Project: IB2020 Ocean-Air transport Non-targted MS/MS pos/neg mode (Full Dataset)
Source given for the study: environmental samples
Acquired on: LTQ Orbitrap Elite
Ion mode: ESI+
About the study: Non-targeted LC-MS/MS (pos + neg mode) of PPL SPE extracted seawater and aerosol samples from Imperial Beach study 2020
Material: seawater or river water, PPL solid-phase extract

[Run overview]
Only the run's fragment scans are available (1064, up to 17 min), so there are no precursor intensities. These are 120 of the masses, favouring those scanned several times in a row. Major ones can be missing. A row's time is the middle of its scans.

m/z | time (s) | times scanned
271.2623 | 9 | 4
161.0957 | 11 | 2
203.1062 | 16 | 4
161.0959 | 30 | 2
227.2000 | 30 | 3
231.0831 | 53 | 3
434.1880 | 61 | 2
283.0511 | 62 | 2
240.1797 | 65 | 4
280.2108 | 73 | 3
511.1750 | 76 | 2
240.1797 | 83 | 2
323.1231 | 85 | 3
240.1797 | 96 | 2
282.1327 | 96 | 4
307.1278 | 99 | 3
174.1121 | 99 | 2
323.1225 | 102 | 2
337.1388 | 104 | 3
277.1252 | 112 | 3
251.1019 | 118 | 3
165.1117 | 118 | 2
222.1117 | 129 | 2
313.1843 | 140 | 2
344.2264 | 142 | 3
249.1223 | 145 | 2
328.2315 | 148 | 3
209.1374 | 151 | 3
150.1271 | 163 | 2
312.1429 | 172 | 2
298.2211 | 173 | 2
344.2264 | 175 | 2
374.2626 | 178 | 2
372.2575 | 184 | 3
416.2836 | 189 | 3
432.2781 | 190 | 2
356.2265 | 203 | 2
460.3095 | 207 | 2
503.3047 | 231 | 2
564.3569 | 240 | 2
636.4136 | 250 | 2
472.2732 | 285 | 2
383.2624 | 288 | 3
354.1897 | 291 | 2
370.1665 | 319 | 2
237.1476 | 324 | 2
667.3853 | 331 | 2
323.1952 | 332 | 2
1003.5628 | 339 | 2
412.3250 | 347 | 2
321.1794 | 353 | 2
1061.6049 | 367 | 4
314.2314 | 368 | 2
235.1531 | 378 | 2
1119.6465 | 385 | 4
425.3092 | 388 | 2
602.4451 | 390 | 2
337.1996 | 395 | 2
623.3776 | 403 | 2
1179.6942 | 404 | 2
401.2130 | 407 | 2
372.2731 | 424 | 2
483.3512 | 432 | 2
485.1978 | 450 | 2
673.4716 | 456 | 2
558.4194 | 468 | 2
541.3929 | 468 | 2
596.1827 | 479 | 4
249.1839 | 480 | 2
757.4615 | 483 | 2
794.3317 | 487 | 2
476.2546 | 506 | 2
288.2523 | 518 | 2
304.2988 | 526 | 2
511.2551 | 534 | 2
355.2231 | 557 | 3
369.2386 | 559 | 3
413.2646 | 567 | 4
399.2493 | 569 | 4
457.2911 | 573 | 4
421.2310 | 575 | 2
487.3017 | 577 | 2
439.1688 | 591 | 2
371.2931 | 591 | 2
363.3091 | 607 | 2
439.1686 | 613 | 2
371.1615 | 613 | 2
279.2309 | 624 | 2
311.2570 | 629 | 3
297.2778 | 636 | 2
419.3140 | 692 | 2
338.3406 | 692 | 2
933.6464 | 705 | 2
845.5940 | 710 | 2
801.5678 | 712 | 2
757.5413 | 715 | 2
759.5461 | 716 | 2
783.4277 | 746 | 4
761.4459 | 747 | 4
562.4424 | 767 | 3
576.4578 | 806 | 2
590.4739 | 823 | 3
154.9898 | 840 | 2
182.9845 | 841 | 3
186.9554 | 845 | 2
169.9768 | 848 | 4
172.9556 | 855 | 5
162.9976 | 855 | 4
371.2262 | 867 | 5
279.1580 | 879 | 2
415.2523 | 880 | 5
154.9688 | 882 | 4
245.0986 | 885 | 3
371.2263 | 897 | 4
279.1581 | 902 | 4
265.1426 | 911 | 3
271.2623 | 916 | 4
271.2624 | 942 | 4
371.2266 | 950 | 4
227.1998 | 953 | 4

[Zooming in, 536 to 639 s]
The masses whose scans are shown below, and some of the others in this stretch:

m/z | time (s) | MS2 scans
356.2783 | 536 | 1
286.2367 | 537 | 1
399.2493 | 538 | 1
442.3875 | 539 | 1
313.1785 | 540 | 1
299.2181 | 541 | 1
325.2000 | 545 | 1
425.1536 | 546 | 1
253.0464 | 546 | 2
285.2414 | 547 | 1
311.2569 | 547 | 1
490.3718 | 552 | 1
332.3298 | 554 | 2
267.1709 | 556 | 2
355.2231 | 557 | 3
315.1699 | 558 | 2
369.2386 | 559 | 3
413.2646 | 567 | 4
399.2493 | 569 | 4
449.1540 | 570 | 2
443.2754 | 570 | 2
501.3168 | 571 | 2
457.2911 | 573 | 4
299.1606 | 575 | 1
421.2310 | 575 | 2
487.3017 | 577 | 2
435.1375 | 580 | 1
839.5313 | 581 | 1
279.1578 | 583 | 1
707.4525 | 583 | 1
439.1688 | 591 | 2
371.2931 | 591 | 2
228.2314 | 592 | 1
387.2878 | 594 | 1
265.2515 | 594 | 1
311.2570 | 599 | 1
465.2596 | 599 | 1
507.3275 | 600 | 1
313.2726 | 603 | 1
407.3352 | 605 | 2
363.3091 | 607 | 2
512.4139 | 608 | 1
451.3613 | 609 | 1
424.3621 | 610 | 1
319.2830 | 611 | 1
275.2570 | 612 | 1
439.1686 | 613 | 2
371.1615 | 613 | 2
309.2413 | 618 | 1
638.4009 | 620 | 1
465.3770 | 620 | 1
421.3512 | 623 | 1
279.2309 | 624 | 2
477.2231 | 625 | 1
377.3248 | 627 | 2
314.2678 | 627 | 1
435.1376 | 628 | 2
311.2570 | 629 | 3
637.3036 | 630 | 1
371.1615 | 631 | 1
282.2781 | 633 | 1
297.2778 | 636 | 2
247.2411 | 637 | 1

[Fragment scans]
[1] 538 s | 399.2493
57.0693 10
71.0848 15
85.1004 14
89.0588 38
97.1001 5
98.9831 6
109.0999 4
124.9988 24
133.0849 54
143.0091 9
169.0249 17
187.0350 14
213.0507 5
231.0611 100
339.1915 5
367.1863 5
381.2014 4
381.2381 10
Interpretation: Level 3: related to the [M+H]+ ion of Triethylene Glycol Monododecyl Ether, CCCCCCCCCCCCOCCOCCOCCO, with +HO3P (+79.9663 Da). Formula C18H39O7P, [M+H]+. Treat the relationship as a lead only.
Peak formulas, by exact mass: 57.0693 C4H9+; 71.0848 C5H11+; 85.1004 C6H13+; 89.0588 C4H9O2+; 97.1001 C7H13+; 133.0849 C6H13O3+; 169.0249 C4H10O5P+; 187.0350 C4H12O6P+; 213.0507 C6H14O6P+ (loss of C12H26O); 231.0611 C6H16O7P+ (loss of C12H24)

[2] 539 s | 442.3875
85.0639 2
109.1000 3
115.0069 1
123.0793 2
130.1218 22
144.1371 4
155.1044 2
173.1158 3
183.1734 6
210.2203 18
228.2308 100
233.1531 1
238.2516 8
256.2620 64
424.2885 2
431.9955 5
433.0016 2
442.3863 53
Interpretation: Tentative composition C26H52NO4+.
Peak formulas, by exact mass: 130.1218 C7H16NO+; 144.1371 C8H18NO+; 183.1734 C12H23O+; 210.2203 C14H28N+; 228.2308 C14H30NO+; 238.2516 C16H32N+; 256.2620 C16H34NO+ (loss of C10H18O3); 442.3863 C26H52NO4+ precursor

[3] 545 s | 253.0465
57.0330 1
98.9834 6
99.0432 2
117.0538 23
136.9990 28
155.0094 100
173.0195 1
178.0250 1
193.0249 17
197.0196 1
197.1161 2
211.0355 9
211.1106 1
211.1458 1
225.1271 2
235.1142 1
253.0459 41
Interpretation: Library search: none. Candidate ion formulas, none certain: C8H14O7P+ 0.52; C13H10NaO4+ 0.24; C10H14KO5+ 0.11. If right, neutral C8H13O7P, [M+H]+. If C8H14O7P+: assigned ions: 211.0355 C6H12O6P+, 193.0249 C6H10O5P+, 155.0094 C3H8O5P+, 136.9990 C3H6O4P+, 117.0538 C5H9O3+, 98.9834 H4O4P+. Mass differences fit C2H4O2 to 193.0249.

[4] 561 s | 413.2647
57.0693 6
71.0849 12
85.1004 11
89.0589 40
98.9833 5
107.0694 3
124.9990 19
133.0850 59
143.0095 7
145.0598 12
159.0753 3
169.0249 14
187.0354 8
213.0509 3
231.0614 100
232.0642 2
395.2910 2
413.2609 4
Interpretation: Tentatively 2-[2-(2-tridecoxyethoxy)ethoxy]ethyl dihydrogen phosphate, CCCCCCCCCCCCCOCCOCCOCCOP(=O)(O)O or a related isomer (C19H41O7P, [M+H]+).
Peak formulas, by exact mass: 57.0693 C4H9+; 71.0849 C5H11+; 85.1004 C6H13+; 89.0589 C4H9O2+; 98.9833 H4O4P+; 124.9990 C2H6O4P+; 133.0850 C6H13O3+; 143.0095 C2H8O5P+; 169.0249 C4H10O5P+; 187.0354 C4H12O6P+; 231.0614 C6H16O7P+ (loss of C13H26); 413.2609 C19H42O7P+ precursor
Candidates for C19H41O7P [M+H]+, with the chance of each: 2-[2-(2-tridecoxyethoxy)ethoxy]ethyl dihydrogen phosphate, CCCCCCCCCCCCCOCCOCCOCCOP(=O)(O)O: 0.37; CC(C)CCCCCCCCCCOCCOCCOCCOP(=O)(O)O: 0.23; CCCCCCCCCCCCCOP(=O)(O)OCCOCCOCCO: 0.03; none of these: 0.37

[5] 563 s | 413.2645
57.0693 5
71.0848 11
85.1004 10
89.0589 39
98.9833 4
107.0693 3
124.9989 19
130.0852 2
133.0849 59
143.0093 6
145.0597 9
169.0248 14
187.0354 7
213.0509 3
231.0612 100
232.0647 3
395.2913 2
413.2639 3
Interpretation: Tentatively 2-[2-(2-tridecoxyethoxy)ethoxy]ethyl dihydrogen phosphate, CCCCCCCCCCCCCOCCOCCOCCOP(=O)(O)O or a related isomer (C19H41O7P, [M+H]+). Class: Organic phosphoric acids and derivatives.
Peak formulas, by exact mass: 57.0693 C4H9+; 71.0848 C5H11+; 85.1004 C6H13+; 89.0589 C4H9O2+; 98.9833 H4O4P+; 124.9989 C2H6O4P+; 133.0849 C6H13O3+; 143.0093 C2H8O5P+; 169.0248 C4H10O5P+; 187.0354 C4H12O6P+; 231.0612 C6H16O7P+ (loss of C13H26); 413.2639 C19H42O7P+ precursor
Candidates for C19H41O7P [M+H]+, with the chance of each: 2-[2-(2-tridecoxyethoxy)ethoxy]ethyl dihydrogen phosphate, CCCCCCCCCCCCCOCCOCCOCCOP(=O)(O)O: 0.37; CC(C)CCCCCCCCCCOCCOCCOCCOP(=O)(O)O: 0.23; CCCCCCCCCCCCCOP(=O)(O)OCCOCCOCCO: 0.03; none of these: 0.37

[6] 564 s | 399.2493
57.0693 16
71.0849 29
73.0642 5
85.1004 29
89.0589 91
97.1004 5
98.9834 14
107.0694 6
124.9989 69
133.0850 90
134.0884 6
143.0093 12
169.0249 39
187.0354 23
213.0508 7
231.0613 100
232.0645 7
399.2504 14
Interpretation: Tentatively 2-[2-(2-dodecoxyethoxy)ethoxy]ethyl dihydrogen phosphate, CCCCCCCCCCCCOCCOCCOCCOP(=O)(O)O or a related isomer (C18H39O7P, [M+H]+).
Peak formulas, by exact mass: 57.0693 C4H9+; 71.0849 C5H11+; 73.0642 C4H9O+; 85.1004 C6H13+; 89.0589 C4H9O2+; 97.1004 C7H13+; 98.9834 H4O4P+; 107.0694 C4H11O3+; 124.9989 C2H6O4P+; 133.0850 C6H13O3+; 143.0093 C2H8O5P+; 169.0249 C4H10O5P+; 187.0354 C4H12O6P+; 213.0508 C6H14O6P+ (loss of C12H26O); 231.0613 C6H16O7P+ (loss of C12H24); 399.2504 C18H40O7P+ precursor
Candidates for C18H39O7P [M+H]+, with the chance of each: 2-[2-(2-dodecoxyethoxy)ethoxy]ethyl dihydrogen phosphate, CCCCCCCCCCCCOCCOCCOCCOP(=O)(O)O: 0.39; none of these: 0.61

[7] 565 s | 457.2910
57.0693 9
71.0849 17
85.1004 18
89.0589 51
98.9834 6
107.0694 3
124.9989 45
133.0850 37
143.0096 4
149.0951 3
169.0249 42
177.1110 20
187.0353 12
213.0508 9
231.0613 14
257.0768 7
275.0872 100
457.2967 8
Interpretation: Tentatively CCCCCCCCCCCCCOCCOCCOCCOCCOP(=O)(O)O or a related isomer (C21H45O8P, [M+H]+). Class: Organic phosphoric acids and derivatives.
Peak formulas, by exact mass: 57.0693 C4H9+; 71.0849 C5H11+; 85.1004 C6H13+; 89.0589 C4H9O2+; 98.9834 H4O4P+; 124.9989 C2H6O4P+; 133.0850 C6H13O3+; 143.0096 C2H8O5P+; 169.0249 C4H10O5P+; 177.1110 C8H17O4+; 187.0353 C4H12O6P+; 213.0508 C6H14O6P+; 231.0613 C6H16O7P+; 257.0768 C8H18O7P+; 275.0872 C8H20O8P+ (loss of C13H26)
Candidates for C21H45O8P [M+H]+, with the chance of each: CCCCCCCCCCCCCOCCOCCOCCOCCOP(=O)(O)O: 0.32; CC(C)CCCCCCCCCCOCCOCCOCCOCCOP(=O)(O)O (in silico): 0.03; none of these: 0.65

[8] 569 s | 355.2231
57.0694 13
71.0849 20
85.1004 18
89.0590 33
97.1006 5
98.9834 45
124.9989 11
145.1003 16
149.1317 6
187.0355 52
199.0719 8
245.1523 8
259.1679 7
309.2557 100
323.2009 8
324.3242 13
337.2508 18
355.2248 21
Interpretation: Tentative composition C16H36O6P+.
Peak formulas, by exact mass: 57.0694 C4H9+; 71.0849 C5H11+; 85.1004 C6H13+; 89.0590 C4H9O2+; 97.1006 C7H13+; 98.9834 H4O4P+; 124.9989 C2H6O4P+; 145.1003 C11H13+; 149.1317 C11H17+; 187.0355 C4H12O6P+ (loss of C12H24); 199.0719 C6H16O5P+ (loss of C10H20O); 355.2248 C16H36O6P+ precursor
Candidates for C16H35O6P [M+H]+, with the chance of each: 2-(2-dodecoxyethoxy)ethyl dihydrogen phosphate, CCCCCCCCCCCCOCCOCCOP(=O)(O)O: 0.09; CCCCCCCCCCCCOP(=O)(O)OCCOCCO (in silico): 0.07; none of these: 0.84

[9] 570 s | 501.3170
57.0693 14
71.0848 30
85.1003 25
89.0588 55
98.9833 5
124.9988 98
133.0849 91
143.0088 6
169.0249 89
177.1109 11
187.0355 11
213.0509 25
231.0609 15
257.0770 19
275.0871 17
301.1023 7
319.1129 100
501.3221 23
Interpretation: Tentatively CCCCCCCCCCCCCOCCOCCOCCOCCOCCOP(=O)(O)O or a related isomer (C23H49O9P, [M+H]+).
Peak formulas, by exact mass: 57.0693 C4H9+; 71.0848 C5H11+; 85.1003 C6H13+; 89.0588 C4H9O2+; 98.9833 H4O4P+; 124.9988 C2H6O4P+; 133.0849 C6H13O3+; 143.0088 C2H8O5P+; 169.0249 C4H10O5P+; 177.1109 C8H17O4+; 187.0355 C4H12O6P+; 213.0509 C6H14O6P+; 231.0609 C6H16O7P+; 257.0770 C8H18O7P+; 275.0871 C8H20O8P+; 301.1023 C10H22O8P+; 319.1129 C10H24O9P+ (loss of C13H26)
Candidates for C23H49O9P [M+H]+, with the chance of each: CCCCCCCCCCCCCOCCOCCOCCOCCOCCOP(=O)(O)O: 0.21; none of these: 0.79

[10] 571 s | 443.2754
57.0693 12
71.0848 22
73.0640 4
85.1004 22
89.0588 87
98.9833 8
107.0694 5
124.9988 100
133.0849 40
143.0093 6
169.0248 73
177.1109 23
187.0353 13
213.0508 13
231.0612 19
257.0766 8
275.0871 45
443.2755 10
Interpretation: Tentatively CCCCCCCCCCCCOCCOCCOCCOCCOP(=O)(O)O or a related isomer (C20H43O8P, [M+H]+). Class: Organic phosphoric acids and derivatives.
Peak formulas, by exact mass: 57.0693 C4H9+; 71.0848 C5H11+; 73.0640 C4H9O+; 85.1004 C6H13+; 89.0588 C4H9O2+; 98.9833 H4O4P+; 107.0694 C4H11O3+; 124.9988 C2H6O4P+; 133.0849 C6H13O3+; 143.0093 C2H8O5P+; 169.0248 C4H10O5P+; 177.1109 C8H17O4+; 187.0353 C4H12O6P+; 213.0508 C6H14O6P+; 231.0612 C6H16O7P+; 257.0766 C8H18O7P+ (loss of C12H26O); 275.0871 C8H20O8P+ (loss of C12H24); 443.2755 C20H44O8P+ precursor

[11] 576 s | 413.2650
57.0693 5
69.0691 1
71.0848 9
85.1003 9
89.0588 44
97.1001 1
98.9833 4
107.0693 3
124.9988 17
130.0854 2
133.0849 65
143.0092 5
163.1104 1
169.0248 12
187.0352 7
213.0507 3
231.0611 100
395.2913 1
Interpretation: Tentatively 2-[2-(2-tridecoxyethoxy)ethoxy]ethyl dihydrogen phosphate, CCCCCCCCCCCCCOCCOCCOCCOP(=O)(O)O or a related isomer (C19H41O7P, [M+H]+). Class: Organic phosphoric acids and derivatives.
Peak formulas, by exact mass: 57.0693 C4H9+; 71.0848 C5H11+; 85.1003 C6H13+; 89.0588 C4H9O2+; 124.9988 C2H6O4P+; 133.0849 C6H13O3+; 143.0092 C2H8O5P+; 169.0248 C4H10O5P+; 187.0352 C4H12O6P+; 231.0611 C6H16O7P+ (loss of C13H26)
Candidates for C19H41O7P [M+H]+, with the chance of each: 2-[2-(2-tridecoxyethoxy)ethoxy]ethyl dihydrogen phosphate, CCCCCCCCCCCCCOCCOCCOCCOP(=O)(O)O: 0.37; CC(C)CCCCCCCCCCOCCOCCOCCOP(=O)(O)O: 0.23; CCCCCCCCCCCCCOP(=O)(O)OCCOCCOCCO: 0.03; none of these: 0.37

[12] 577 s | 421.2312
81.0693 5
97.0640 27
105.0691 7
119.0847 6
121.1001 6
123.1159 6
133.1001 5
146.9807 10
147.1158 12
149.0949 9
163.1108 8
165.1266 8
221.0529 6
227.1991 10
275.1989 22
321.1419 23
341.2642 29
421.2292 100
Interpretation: [M+Na]+ of C18H39O7P; probably Tri(butoxyethyl)phosphate, CCCCOCCOP(=O)(OCCOCCCC)OCCOCCCC or a near isomer.
Peak formulas, by exact mass: 81.0693 C6H9+; 97.0640 C6H9O+; 105.0691 C8H9+; 119.0847 C9H11+; 121.1001 C9H13+; 123.1159 C9H15+; 133.1001 C10H13+; 146.9807 C2H5NaO4P+; 147.1158 C11H15+; 149.0949 C10H13O+; 163.1108 C11H15O+; 165.1266 C11H17O+; 221.0529 C6H15NaO5P+; 227.1991 C14H27O2+; 321.1419 C12H27NaO6P+ (loss of C6H12O); 341.2642 C18H38NaO4+ (loss of HPO3); 421.2292 C18H39NaO7P+ precursor
Candidates for C18H39O7P [M+Na]+, with the chance of each: Tri(butoxyethyl)phosphate, CCCCOCCOP(=O)(OCCOCCCC)OCCOCCCC: 0.30; tris(6-hydroxyhexyl) phosphate, O=P(OCCCCCCO)(OCCCCCCO)OCCCCCCO: 0.14; tris[2-(2-methylpropoxy)ethyl] phosphate, CC(C)COCCOP(=O)(OCCOCC(C)C)OCCOCC(C)C: 0.05; none of these: 0.51

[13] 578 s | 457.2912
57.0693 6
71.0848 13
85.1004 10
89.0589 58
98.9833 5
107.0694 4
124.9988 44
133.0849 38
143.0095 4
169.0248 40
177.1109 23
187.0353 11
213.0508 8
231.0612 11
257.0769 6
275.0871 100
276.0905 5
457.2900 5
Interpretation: Tentatively CCCCCCCCCCCCCOCCOCCOCCOCCOP(=O)(O)O or a related isomer (C21H45O8P, [M+H]+). Class: Organic phosphoric acids and derivatives.
Peak formulas, by exact mass: 57.0693 C4H9+; 71.0848 C5H11+; 85.1004 C6H13+; 89.0589 C4H9O2+; 98.9833 H4O4P+; 124.9988 C2H6O4P+; 133.0849 C6H13O3+; 169.0248 C4H10O5P+; 177.1109 C8H17O4+; 187.0353 C4H12O6P+; 213.0508 C6H14O6P+; 231.0612 C6H16O7P+; 257.0769 C8H18O7P+; 275.0871 C8H20O8P+ (loss of C13H26); 457.2900 C21H46O8P+ precursor
Candidates for C21H45O8P [M+H]+, with the chance of each: CCCCCCCCCCCCCOCCOCCOCCOCCOP(=O)(O)O: 0.32; CC(C)CCCCCCCCCCOCCOCCOCCOCCOP(=O)(O)O (in silico): 0.03; none of these: 0.65

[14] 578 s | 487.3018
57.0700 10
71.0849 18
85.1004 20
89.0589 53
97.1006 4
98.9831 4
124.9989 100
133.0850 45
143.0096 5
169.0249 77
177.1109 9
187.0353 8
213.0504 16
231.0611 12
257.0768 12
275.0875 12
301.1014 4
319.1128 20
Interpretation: Tentatively CCCCCCCCCCCCOCCOCCOCCOCCOCCOP(=O)(O)O or a related isomer (C22H47O9P, [M+H]+).
Peak formulas, by exact mass: 57.0700 C4H9+; 71.0849 C5H11+; 85.1004 C6H13+; 89.0589 C4H9O2+; 124.9989 C2H6O4P+; 133.0850 C6H13O3+; 143.0096 C2H8O5P+; 169.0249 C4H10O5P+; 177.1109 C8H17O4+; 187.0353 C4H12O6P+; 213.0504 C6H14O6P+; 231.0611 C6H16O7P+; 257.0768 C8H18O7P+; 275.0875 C8H20O8P+; 301.1014 C10H22O8P+ (loss of C12H26O); 319.1128 C10H24O9P+ (loss of C12H24)

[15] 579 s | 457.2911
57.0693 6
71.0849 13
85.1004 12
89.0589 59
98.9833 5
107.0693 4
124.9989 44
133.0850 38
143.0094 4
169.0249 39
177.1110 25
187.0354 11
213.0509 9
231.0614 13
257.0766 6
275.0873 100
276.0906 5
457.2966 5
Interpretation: Tentatively CCCCCCCCCCCCCOCCOCCOCCOCCOP(=O)(O)O or a related isomer (C21H45O8P, [M+H]+).
Peak formulas, by exact mass: 57.0693 C4H9+; 71.0849 C5H11+; 85.1004 C6H13+; 89.0589 C4H9O2+; 98.9833 H4O4P+; 124.9989 C2H6O4P+; 133.0850 C6H13O3+; 169.0249 C4H10O5P+; 177.1110 C8H17O4+; 187.0354 C4H12O6P+; 213.0509 C6H14O6P+; 231.0614 C6H16O7P+; 257.0766 C8H18O7P+; 275.0873 C8H20O8P+ (loss of C13H26)
Candidates for C21H45O8P [M+H]+, with the chance of each: CCCCCCCCCCCCCOCCOCCOCCOCCOP(=O)(O)O: 0.32; CC(C)CCCCCCCCCCOCCOCCOCCOCCOP(=O)(O)O (in silico): 0.03; none of these: 0.65

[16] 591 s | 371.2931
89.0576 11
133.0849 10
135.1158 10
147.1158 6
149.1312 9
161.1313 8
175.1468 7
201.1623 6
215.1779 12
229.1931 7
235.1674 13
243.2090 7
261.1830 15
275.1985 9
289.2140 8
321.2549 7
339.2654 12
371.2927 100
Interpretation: [M+H-2H2O]+ of C25H42O4; probably Methyl Deoxycholate, COC(=O)CCC(C)C1CCC2C3CCC4CC(O)CCC4(C)C3CC(O)C12C or a near isomer.
Peak formulas, by exact mass: 135.1158 C10H15+; 147.1158 C11H15+; 149.1312 C11H17+; 161.1313 C12H17+; 175.1468 C13H19+ (loss of C12H20O2); 201.1623 C15H21+ (loss of C10H18O2); 215.1779 C16H23+ (loss of C9H16O2); 229.1931 C17H25+ (loss of C8H14O2); 235.1674 C15H23O2+ (loss of C10H16); 243.2090 C18H27+ (loss of C7H12O2); 261.1830 C17H25O2+ (loss of C8H14); 275.1985 C18H27O2+ (loss of C7H12); 289.2140 C19H29O2+ (loss of C6H10); 321.2549 C24H33+; 339.2654 C24H35O+ (loss of CH4O); 371.2927 C25H39O2+ precursor
Candidates for C25H42O4 [M+H-2H2O]+, with the chance of each: Methyl Deoxycholate, COC(=O)CCC(C)C1CCC2C3CCC4CC(O)CCC4(C)C3CC(O)C12C: 0.22; none of these: 0.78

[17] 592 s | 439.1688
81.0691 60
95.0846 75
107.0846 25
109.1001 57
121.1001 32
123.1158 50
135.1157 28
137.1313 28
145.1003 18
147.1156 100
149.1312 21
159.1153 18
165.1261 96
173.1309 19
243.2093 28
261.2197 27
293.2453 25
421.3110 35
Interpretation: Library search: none. Candidate ion formulas, none certain: C23H32ClO4S+ 0.09. Fragments with one fitting formula: 173.1309 C13H17+, 165.1261 C11H17O+, 159.1153 C12H15+, 149.1312 C11H17+, 147.1156 C11H15+, 145.1003 C11H13+, 137.1313 C10H17+, 135.1157 C10H15+, 123.1158 C9H15+, 121.1001 C9H13+, 109.1001 C8H13+, 107.0846 C8H11+, 95.0846 C7H11+, 81.0691 C6H9+.

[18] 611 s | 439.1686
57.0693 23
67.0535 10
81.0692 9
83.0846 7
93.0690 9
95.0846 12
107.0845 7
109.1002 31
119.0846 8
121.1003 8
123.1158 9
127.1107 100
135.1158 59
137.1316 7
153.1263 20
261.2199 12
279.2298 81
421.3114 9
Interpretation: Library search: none. Formula: undetermined. Fragments with one fitting formula: 153.1263 C10H17O+, 137.1316 C10H17+, 135.1158 C10H15+, 127.1107 C8H15O+, 123.1158 C9H15+, 121.1003 C9H13+, 119.0846 C9H11+, 109.1002 C8H13+, 107.0845 C8H11+, 95.0846 C7H11+, 93.0690 C7H9+, 83.0846 C6H11+, 81.0692 C6H9+, 67.0535 C5H7+, 57.0693 C4H9+.

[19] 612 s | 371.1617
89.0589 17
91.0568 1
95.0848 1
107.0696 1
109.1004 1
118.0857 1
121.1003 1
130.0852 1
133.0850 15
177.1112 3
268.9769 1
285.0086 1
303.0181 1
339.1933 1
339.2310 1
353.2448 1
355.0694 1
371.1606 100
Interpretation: Reads as siloxane background ion. This scan alone may not settle the call.

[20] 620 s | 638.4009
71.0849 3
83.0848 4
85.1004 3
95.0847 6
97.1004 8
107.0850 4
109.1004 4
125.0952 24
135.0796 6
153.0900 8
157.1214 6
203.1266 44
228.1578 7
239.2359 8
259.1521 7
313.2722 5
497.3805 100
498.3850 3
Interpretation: Composition C31H61NO10P+; not identified further. Class: Glycerophospholipids.
Peak formulas, by exact mass: 95.0847 C7H11+; 97.1004 C7H13+; 125.0952 C8H13O+; 135.0796 C9H11O+; 153.0900 C9H13O2+; 157.1214 C9H17O2+; 203.1266 C10H19O4+; 228.1578 C12H22NO3+; 239.2359 C16H31O+; 259.1521 C13H23O5+; 313.2722 C19H37O3+; 497.3805 C29H53O6+ (loss of C2H8NO4P)

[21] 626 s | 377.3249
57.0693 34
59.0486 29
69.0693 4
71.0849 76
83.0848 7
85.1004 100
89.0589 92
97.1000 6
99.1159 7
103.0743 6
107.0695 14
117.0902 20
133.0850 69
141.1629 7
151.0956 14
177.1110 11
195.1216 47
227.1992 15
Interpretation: Tentatively 2-[2-[2-(2-tridecoxyethoxy)ethoxy]ethoxy]ethanol, CCCCCCCCCCCCCOCCOCCOCCOCCO or a related isomer (C21H44O5, [M+H]+).
Peak formulas, by exact mass: 57.0693 C4H9+; 59.0486 C3H7O+; 69.0693 C5H9+; 71.0849 C5H11+; 83.0848 C6H11+; 85.1004 C6H13+; 97.1000 C7H13+; 99.1159 C7H15+; 103.0743 C5H11O2+; 107.0695 C4H11O3+; 117.0902 C6H13O2+; 141.1629 C10H21+; 151.0956 C6H15O4+; 195.1216 C8H19O5+ (loss of C13H26)
Candidates for C21H44O5 [M+H]+, with the chance of each: 2-[2-[2-(2-tridecoxyethoxy)ethoxy]ethoxy]ethanol, CCCCCCCCCCCCCOCCOCCOCCOCCO: 0.35; none of these: 0.65

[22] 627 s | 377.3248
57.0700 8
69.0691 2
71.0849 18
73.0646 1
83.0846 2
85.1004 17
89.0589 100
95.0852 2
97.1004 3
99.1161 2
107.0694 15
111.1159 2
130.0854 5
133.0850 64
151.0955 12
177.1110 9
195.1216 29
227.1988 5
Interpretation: Tentatively 2-[2-[2-(2-tridecoxyethoxy)ethoxy]ethoxy]ethanol, CCCCCCCCCCCCCOCCOCCOCCOCCO or a related isomer (C21H44O5, [M+H]+).
Peak formulas, by exact mass: 57.0700 C4H9+; 71.0849 C5H11+; 85.1004 C6H13+; 107.0694 C4H11O3+; 151.0955 C6H15O4+; 195.1216 C8H19O5+ (loss of C13H26)

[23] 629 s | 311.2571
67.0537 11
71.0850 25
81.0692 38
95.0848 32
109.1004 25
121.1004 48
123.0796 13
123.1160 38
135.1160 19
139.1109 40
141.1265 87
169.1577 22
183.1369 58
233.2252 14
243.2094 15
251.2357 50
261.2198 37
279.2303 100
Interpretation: Ion C19H35O3+, likely [M+H]+ of C19H34O3; structure open.
Peak formulas, by exact mass: 67.0537 C5H7+; 71.0850 C5H11+; 81.0692 C6H9+; 95.0848 C7H11+; 109.1004 C8H13+; 121.1004 C9H13+ (loss of C10H22O3); 123.0796 C8H11O+ (loss of C11H24O2); 123.1160 C9H15+ (loss of C10H20O3); 135.1160 C10H15+ (loss of C9H20O3); 139.1109 C9H15O+ (loss of C10H20O2); 141.1265 C9H17O+ (loss of C10H18O2); 169.1577 C11H21O+ (loss of C8H14O2); 183.1369 C11H19O2+ (loss of C8H16O); 233.2252 C17H29+ (loss of C2H6O3); 243.2094 C18H27+; 251.2357 C17H31O+ (loss of C2H4O2); 261.2198 C18H29O+; 279.2303 C18H31O2+ (loss of CH4O)

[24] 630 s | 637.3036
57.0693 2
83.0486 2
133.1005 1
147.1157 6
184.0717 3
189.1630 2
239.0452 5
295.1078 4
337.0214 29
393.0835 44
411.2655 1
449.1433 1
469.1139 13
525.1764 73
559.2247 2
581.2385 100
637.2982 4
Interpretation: [M+H]+ of C33H50O8P2; best candidate, uncertain: CC(C)(C)c1ccc(OP2(=O)OCC3(CO2)COP(=O)(Oc2ccc(C(C)(C)C)cc2C(C)(C)C)OC3)c(C(C)(C)C)c1. This scan alone may not settle the call.
Peak formulas, by exact mass: 147.1157 C11H15+; 239.0452 C11H12O4P+; 295.1078 C15H20O4P+; 337.0214 C11H15O8P2+; 393.0835 C15H23O8P2+; 469.1139 C21H27O8P2+ (loss of C12H24); 525.1764 C25H35O8P2+ (loss of C8H16); 581.2385 C29H43O8P2+ (loss of C4H8); 637.2982 C33H51O8P2+ precursor
Candidates for C33H50O8P2 [M+H]+, with the chance of each: CC(C)(C)c1ccc(OP2(=O)OCC3(CO2)COP(=O)(Oc2ccc(C(C)(C)C)cc2C(C)(C)C)OC3)c(C(C)(C)C)c1: 0.60; none of these: 0.40

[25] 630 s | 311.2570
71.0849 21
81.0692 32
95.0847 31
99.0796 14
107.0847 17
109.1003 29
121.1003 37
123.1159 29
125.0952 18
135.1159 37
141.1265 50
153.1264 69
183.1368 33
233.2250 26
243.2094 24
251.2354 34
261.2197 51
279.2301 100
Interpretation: Ion C19H35O3+, likely [M+H]+ of C19H34O3; structure open.
Peak formulas, by exact mass: 71.0849 C5H11+; 81.0692 C6H9+; 95.0847 C7H11+; 99.0796 C6H11O+; 107.0847 C8H11+; 109.1003 C8H13+; 121.1003 C9H13+ (loss of C10H22O3); 123.1159 C9H15+ (loss of C10H20O3); 125.0952 C8H13O+ (loss of C11H22O2); 135.1159 C10H15+ (loss of C9H20O3); 141.1265 C9H17O+ (loss of C10H18O2); 153.1264 C10H17O+ (loss of C9H18O2); 183.1368 C11H19O2+ (loss of C8H16O); 233.2250 C17H29+ (loss of C2H6O3); 243.2094 C18H27+; 251.2354 C17H31O+ (loss of C2H4O2); 261.2197 C18H29O+; 279.2301 C18H31O2+ (loss of CH4O)

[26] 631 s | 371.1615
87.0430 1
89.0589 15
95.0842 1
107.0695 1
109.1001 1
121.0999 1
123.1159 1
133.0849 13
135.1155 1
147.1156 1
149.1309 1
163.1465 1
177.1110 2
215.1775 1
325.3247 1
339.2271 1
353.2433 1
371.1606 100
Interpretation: Reads as siloxane background ion. This scan alone may not settle the call.

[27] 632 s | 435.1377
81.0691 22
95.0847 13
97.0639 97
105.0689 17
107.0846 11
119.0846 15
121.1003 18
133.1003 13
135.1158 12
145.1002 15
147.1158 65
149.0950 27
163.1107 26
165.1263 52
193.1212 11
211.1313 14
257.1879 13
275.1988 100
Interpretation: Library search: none. Formula: undetermined. Fragments with one fitting formula: 165.1263 C11H17O+, 163.1107 C11H15O+, 149.0950 C10H13O+, 147.1158 C11H15+, 145.1002 C11H13+, 135.1158 C10H15+, 133.1003 C10H13+, 121.1003 C9H13+, 119.0846 C9H11+, 107.0846 C8H11+, 105.0689 C8H9+, 97.0639 C6H9O+, 95.0847 C7H11+, 81.0691 C6H9+.

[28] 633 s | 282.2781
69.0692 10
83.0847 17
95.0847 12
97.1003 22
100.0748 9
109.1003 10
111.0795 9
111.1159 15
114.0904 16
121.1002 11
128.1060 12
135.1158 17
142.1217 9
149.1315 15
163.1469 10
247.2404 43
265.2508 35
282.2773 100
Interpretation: Tentatively the lipid FA 18:1 amide (C18H35NO, [M+H]+).
Peak formulas, by exact mass: 69.0692 C5H9+; 83.0847 C6H11+ (loss of C12H25NO); 95.0847 C7H11+ (loss of C11H25NO); 97.1003 C7H13+ (loss of C11H23NO); 100.0748 C5H10NO+ (loss of C13H26); 109.1003 C8H13+ (loss of C10H23NO); 111.0795 C7H11O+ (loss of C11H25N); 111.1159 C8H15+ (loss of C10H21NO); 114.0904 C6H12NO+ (loss of C12H24); 121.1002 C9H13+; 128.1060 C7H14NO+ (loss of C11H22); 135.1158 C10H15+; 142.1217 C8H16NO+ (loss of C10H20); 149.1315 C11H17+; 247.2404 C18H31+ (loss of H2O + NH3); 265.2508 C18H33O+ (loss of NH3); 282.2773 C18H36NO+ precursor

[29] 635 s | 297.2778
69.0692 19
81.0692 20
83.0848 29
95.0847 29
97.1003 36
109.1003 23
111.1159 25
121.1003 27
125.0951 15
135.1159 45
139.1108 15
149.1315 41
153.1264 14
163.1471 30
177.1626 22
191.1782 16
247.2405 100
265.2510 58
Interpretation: Ion C19H37O2+, likely [M+H]+ of C19H36O2; structure open.
Peak formulas, by exact mass: 69.0692 C5H9+; 81.0692 C6H9+; 83.0848 C6H11+; 95.0847 C7H11+; 97.1003 C7H13+; 109.1003 C8H13+ (loss of C11H24O2); 111.1159 C8H15+ (loss of C11H22O2); 121.1003 C9H13+; 125.0951 C8H13O+ (loss of C11H24O); 135.1159 C10H15+; 139.1108 C9H15O+ (loss of C10H22O); 149.1315 C11H17+; 153.1264 C10H17O+ (loss of C9H20O); 163.1471 C12H19+; 247.2405 C18H31+; 265.2510 C18H33O+ (loss of CH4O)

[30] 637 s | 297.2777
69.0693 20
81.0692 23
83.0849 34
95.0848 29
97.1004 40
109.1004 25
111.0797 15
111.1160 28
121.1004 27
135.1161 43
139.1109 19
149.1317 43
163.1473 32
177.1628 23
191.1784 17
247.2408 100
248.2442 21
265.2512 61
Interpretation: Ion C19H37O2+, likely [M+H]+ of C19H36O2; structure open.
Peak formulas, by exact mass: 69.0693 C5H9+; 81.0692 C6H9+; 83.0849 C6H11+; 95.0848 C7H11+; 97.1004 C7H13+; 109.1004 C8H13+ (loss of C11H24O2); 111.0797 C7H11O+ (loss of C12H26O); 111.1160 C8H15+ (loss of C11H22O2); 121.1004 C9H13+; 135.1161 C10H15+; 139.1109 C9H15O+ (loss of C10H22O); 149.1317 C11H17+; 163.1473 C12H19+; 247.2408 C18H31+; 265.2512 C18H33O+ (loss of CH4O)

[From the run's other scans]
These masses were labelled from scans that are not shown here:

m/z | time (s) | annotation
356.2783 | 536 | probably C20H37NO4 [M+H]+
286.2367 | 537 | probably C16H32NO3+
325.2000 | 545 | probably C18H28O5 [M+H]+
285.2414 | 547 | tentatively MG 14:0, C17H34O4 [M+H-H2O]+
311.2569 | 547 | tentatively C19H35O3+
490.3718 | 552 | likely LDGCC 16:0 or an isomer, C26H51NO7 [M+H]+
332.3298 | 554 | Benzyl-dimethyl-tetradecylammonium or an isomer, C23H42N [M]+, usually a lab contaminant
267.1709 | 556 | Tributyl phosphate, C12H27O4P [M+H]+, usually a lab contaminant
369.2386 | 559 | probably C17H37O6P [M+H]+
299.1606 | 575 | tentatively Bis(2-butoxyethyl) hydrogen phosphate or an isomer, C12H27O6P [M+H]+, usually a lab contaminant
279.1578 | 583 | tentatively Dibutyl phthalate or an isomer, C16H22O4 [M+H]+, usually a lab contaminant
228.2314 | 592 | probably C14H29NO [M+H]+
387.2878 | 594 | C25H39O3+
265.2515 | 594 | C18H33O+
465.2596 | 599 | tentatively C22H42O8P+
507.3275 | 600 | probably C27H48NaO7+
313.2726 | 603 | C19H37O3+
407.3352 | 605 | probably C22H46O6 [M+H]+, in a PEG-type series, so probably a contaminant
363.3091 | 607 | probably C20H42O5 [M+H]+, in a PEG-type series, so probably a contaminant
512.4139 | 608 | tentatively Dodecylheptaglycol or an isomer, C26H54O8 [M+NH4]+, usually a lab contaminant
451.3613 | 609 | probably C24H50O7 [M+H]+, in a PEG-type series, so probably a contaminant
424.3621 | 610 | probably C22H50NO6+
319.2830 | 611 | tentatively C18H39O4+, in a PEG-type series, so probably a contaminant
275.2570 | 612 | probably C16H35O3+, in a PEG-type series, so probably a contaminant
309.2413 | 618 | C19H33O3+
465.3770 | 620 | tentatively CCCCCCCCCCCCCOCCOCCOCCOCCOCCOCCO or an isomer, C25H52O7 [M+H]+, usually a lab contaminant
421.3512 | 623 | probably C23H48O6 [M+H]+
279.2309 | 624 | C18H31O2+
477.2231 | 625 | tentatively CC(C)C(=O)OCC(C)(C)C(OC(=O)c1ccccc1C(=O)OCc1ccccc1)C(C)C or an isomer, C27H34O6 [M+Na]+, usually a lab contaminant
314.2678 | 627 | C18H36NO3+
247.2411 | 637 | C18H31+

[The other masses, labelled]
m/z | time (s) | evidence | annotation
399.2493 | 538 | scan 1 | probably C18H39O7P [M+H]+, in a PEG-type series, so probably a contaminant
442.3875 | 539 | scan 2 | tentatively C26H52NO4+
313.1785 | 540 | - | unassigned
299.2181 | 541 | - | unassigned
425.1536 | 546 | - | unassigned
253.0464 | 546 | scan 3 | unassigned
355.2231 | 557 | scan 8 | tentatively C16H36O6P+, in a PEG-type series, so probably a contaminant
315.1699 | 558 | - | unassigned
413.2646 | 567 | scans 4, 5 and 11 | tentatively 2-[2-(2-tridecoxyethoxy)ethoxy]ethyl dihydrogen phosphate or an isomer, C19H41O7P [M+H]+, usually a lab contaminant
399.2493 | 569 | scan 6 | tentatively 2-[2-(2-dodecoxyethoxy)ethoxy]ethyl dihydrogen phosphate or an isomer, C18H39O7P [M+H]+, usually a lab contaminant
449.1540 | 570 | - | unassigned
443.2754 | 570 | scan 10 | tentatively CCCCCCCCCCCCOCCOCCOCCOCCOP(=O)(O)O or an isomer, C20H43O8P [M+H]+, usually a lab contaminant
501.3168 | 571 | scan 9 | tentatively CCCCCCCCCCCCCOCCOCCOCCOCCOCCOP(=O)(O)O or an isomer, C23H49O9P [M+H]+, usually a lab contaminant
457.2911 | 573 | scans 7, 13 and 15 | tentatively CCCCCCCCCCCCCOCCOCCOCCOCCOP(=O)(O)O or an isomer, C21H45O8P [M+H]+, usually a lab contaminant
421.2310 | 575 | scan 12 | likely Tri(butoxyethyl)phosphate or an isomer, C18H39O7P [M+Na]+, usually a lab contaminant
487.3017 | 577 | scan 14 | tentatively CCCCCCCCCCCCOCCOCCOCCOCCOCCOP(=O)(O)O or an isomer, C22H47O9P [M+H]+, usually a lab contaminant
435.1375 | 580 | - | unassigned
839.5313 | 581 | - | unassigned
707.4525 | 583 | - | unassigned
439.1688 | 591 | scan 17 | unassigned
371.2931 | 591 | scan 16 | likely Methyl Deoxycholate or an isomer, C25H42O4 [M+H-2H2O]+
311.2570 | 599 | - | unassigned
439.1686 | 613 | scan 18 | unassigned
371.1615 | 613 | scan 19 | probably a siloxane background ion
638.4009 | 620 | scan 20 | C31H61NO10P+
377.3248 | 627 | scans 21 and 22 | tentatively 2-[2-[2-(2-tridecoxyethoxy)ethoxy]ethoxy]ethanol or an isomer, C21H44O5 [M+H]+, usually a lab contaminant
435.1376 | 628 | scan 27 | unassigned
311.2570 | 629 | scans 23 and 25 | probably C19H34O3 [M+H]+
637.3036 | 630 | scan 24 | tentatively CC(C)(C)c1ccc(OP2(=O)OCC3(CO2)COP(=O)(Oc2ccc(C(C)(C)C)cc2C(C)(C)C)OC3)c(C(C)(C)C)c1, C33H50O8P2 [M+H]+, usually a lab contaminant
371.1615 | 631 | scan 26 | probably a siloxane background ion
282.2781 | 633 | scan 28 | tentatively FA 18:1 amide, C18H35NO [M+H]+, usually a lab contaminant
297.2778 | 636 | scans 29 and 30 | probably C19H36O2 [M+H]+